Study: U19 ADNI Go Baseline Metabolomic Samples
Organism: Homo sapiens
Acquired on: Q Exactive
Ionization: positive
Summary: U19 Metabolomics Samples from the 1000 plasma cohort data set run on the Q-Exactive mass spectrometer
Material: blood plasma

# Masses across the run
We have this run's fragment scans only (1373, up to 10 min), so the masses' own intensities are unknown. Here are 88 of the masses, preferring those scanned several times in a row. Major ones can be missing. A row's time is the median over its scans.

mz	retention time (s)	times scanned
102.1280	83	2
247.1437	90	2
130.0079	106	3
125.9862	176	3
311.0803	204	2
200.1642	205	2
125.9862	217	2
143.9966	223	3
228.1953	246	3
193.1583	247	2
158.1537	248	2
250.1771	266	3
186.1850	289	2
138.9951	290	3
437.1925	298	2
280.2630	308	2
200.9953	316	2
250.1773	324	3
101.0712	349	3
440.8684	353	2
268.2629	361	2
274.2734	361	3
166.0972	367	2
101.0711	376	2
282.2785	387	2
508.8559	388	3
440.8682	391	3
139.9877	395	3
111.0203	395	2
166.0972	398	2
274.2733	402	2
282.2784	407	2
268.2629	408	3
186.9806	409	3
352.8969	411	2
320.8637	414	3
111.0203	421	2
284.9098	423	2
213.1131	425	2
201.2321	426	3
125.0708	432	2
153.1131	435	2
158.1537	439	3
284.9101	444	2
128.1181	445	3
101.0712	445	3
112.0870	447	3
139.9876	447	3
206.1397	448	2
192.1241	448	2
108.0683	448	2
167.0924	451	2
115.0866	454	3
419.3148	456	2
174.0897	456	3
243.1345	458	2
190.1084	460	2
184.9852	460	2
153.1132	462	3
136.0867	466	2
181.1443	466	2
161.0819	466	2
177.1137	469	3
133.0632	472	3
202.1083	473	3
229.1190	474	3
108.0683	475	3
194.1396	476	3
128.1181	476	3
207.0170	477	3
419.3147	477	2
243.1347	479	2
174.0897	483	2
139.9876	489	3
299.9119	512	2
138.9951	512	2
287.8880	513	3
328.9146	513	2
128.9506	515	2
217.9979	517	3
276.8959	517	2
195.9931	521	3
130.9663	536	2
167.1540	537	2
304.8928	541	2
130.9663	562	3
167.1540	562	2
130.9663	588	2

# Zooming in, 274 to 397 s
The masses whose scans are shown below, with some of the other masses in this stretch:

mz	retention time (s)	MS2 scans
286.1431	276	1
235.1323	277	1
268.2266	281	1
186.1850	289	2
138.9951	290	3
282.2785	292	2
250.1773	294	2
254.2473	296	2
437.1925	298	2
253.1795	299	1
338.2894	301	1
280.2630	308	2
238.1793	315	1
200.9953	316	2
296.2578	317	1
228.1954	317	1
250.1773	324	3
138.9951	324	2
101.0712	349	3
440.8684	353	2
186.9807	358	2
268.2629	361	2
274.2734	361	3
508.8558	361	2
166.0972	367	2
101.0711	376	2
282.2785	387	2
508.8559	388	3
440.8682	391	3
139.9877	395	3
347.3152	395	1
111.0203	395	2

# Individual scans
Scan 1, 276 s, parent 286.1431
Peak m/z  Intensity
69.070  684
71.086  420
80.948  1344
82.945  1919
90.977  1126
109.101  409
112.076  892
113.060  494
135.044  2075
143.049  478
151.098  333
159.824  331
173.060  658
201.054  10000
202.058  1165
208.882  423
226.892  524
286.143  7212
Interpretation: Assigned ions: 201.054 C12H9O3+, 135.044 C8H7O2+, 112.076 C6H10NO+. Composition C17H20NO3+; not identified further. Class: Benzodioxoles.

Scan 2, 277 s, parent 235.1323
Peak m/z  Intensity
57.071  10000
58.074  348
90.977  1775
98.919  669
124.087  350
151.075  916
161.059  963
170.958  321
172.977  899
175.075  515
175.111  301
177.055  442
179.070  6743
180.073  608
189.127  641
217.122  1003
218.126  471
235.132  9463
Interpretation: Peaks explained: 179.070 C10H11O3+, 57.071 C4H9+. C14H19O3+; most likely C14H18O3 as [M+H]+. No structure assigned.
Candidates for C14H18O3 [M+H]+, with the chance of each: 7-tert-butyl-5,8-dihydroxy-3,4-dihydro-2H-naphthalen-1-one, CC(C)(C)c1cc(O)c2c(c1O)C(=O)CCC2: 0.09; 1-(3-acetyl-5-tert-butyl-2-hydroxyphenyl)ethanone, CC(=O)c1cc(C(C)(C)C)cc(C(C)=O)c1O: 0.04; CC(C)(C)c1cc(C(=O)O)c(O)c2c1CCC2: 0.04; other: 0.83

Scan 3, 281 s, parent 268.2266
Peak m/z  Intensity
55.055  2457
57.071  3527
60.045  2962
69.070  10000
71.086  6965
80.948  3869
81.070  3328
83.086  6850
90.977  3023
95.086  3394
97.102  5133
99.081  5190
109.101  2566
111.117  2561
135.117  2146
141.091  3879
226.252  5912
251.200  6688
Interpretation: Composition C16H30NO2+; not identified further.

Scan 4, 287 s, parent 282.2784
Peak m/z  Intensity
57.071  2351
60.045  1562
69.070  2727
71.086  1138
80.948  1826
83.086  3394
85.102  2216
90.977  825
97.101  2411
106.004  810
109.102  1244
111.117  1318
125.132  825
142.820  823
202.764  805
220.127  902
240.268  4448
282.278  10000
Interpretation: Assigned product ions: 240.268 C16H34N+, 97.101 C7H13+, 83.086 C6H11+, 69.070 C5H9+. Composition C18H36NO+; not identified further.
Candidates, with the chance of each: N-[(E)-hexadec-2-enyl]acetamide, CCCCCCCCCCCCCC=CCNC(C)=O as [M+H]+: 0.44; N-[(2S,3R)-3-hydroxyhexadecan-2-yl]acetamide, CCCCCCCCCCCCCC(O)C(C)NC(C)=O as [M+H-H2O]+: 0.08; other: 0.48

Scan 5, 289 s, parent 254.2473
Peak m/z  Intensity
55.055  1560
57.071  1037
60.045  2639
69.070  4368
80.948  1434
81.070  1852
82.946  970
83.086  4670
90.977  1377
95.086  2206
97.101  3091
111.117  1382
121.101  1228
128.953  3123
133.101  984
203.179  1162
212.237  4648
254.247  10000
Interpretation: Fragment formulas: 212.237 C14H30N+, 97.101 C7H13+, 83.086 C6H11+, 69.070 C5H9+. Composition C16H32NO+; not identified further.
Candidates, with the chance of each: N-[(Z)-tetradec-9-enyl]acetamide, CCCCC=CCCCCCCCCNC(C)=O as [M+H]+: 0.12; N-(3-hydroxytetradecan-2-yl)acetamide, CCCCCCCCCCCC(O)C(C)NC(C)=O as [M+H-H2O]+: 0.07; other: 0.81

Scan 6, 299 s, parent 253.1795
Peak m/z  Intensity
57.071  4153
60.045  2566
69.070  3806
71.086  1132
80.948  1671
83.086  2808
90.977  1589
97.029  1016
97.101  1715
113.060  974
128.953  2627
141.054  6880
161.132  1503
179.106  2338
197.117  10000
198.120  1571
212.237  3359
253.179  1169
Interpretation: Peaks explained: 197.117 C11H17O3+, 141.054 C7H9O3+. C15H25O3+; most likely C15H24O3 as [M+H]+. No structure assigned.

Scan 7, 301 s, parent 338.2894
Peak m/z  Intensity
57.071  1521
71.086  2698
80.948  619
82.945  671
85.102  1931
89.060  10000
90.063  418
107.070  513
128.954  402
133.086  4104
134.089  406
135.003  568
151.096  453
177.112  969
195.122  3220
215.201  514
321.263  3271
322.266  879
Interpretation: Peaks explained: 195.122 C8H19O5+, 71.086 C5H11+. C17H40NO5+; most likely C17H36O5 as [M+NH4]+. No structure assigned. Class: Organooxygen compounds.
Candidates for C17H36O5 [M+NH4]+, with the chance of each: 2-[2-[2-(2-nonoxyethoxy)ethoxy]ethoxy]ethanol, CCCCCCCCCOCCOCCOCCOCCO: 0.29; 2-[2-[2-[2-(7-methyloctoxy)ethoxy]ethoxy]ethoxy]ethanol, CC(C)CCCCCCOCCOCCOCCOCCO: 0.18; 2-[2-[2-[2-(6-methyloctoxy)ethoxy]ethoxy]ethoxy]ethanol, CCC(C)CCCCCOCCOCCOCCOCCO: 0.09; other: 0.44

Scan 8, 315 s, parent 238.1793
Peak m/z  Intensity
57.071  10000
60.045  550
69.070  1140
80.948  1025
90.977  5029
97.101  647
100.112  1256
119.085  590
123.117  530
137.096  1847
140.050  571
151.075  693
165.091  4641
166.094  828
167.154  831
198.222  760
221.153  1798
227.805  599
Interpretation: Assigned ions: 221.153 C14H21O2+, 165.091 C10H13O2+, 151.075 C9H11O2+, 137.096 C9H13O+, 69.070 C5H9+, 57.071 C4H9+. C14H24NO2+; most likely C14H20O2 as [M+NH4]+. No structure assigned.
Candidates for C14H20O2 [M+NH4]+, with the chance of each: 2,2,5,7,8-Pentamethyl-6-chromanol, Cc1c(C)c2c(c(C)c1O)CCC(C)(C)O2: 0.35; 2,6-Di-tert-butyl-1,4-benzoquinone, CC(C)(C)C1=CC(=O)C=C(C(C)(C)C)C1=O: 0.15; CC(C)(C)C1=CC(=O)C(C(C)(C)C)=CC1=O: 0.09; 3,5-Di-tert-butyl-o-benzoquinone, CC(C)(C)C1=CC(=O)C(=O)C(C(C)(C)C)=C1: 0.04; other: 0.37

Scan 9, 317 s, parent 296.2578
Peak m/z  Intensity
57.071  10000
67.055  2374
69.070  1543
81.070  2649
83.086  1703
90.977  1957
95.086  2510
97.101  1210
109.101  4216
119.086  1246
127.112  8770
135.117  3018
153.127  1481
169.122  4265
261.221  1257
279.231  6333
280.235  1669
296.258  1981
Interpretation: Composition C18H34NO2+; not identified further.

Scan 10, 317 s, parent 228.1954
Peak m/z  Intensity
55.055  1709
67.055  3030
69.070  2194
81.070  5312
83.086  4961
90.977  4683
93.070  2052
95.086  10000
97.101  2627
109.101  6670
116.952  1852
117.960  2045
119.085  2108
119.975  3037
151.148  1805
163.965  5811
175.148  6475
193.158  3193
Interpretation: Fragments: 175.148 C13H19+, 109.101 C8H13+, 95.086 C7H11+. Composition C13H26NO2+; not identified further.

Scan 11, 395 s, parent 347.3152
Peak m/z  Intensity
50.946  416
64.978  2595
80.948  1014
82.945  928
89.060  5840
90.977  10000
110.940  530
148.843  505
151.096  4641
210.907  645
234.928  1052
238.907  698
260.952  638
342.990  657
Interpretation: C20H43O4+; most likely C20H42O4 as [M+H]+. No structure assigned. Some main peaks are unassigned, so the spectrum may be mixed.

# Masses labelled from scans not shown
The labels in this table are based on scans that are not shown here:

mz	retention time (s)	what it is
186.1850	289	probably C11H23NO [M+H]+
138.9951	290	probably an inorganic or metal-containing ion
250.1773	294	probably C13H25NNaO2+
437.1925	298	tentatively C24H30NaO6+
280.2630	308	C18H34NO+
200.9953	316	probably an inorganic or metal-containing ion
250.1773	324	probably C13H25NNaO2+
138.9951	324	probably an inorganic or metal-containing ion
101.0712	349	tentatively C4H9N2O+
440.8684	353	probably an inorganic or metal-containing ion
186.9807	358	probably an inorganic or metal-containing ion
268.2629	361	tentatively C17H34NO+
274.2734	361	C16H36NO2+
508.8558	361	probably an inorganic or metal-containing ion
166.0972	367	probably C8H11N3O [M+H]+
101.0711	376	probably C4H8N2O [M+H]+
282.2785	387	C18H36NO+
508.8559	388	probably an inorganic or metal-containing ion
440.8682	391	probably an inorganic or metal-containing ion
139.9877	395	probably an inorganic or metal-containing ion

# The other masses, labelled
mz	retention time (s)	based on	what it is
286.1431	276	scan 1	C17H20NO3+
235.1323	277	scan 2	probably C14H18O3 [M+H]+
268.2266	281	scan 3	C16H30NO2+
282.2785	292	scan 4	C18H36NO+
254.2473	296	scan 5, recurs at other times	C16H32NO+ (perhaps background, or a peak's tail)
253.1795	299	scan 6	probably C15H24O3 [M+H]+
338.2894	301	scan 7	probably C17H36O5 [M+NH4]+
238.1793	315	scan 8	probably C14H20O2 [M+NH4]+
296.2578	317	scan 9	C18H34NO2+
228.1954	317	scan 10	C13H26NO2+
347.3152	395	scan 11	probably C20H42O4 [M+H]+ (the spectrum may be mixed)
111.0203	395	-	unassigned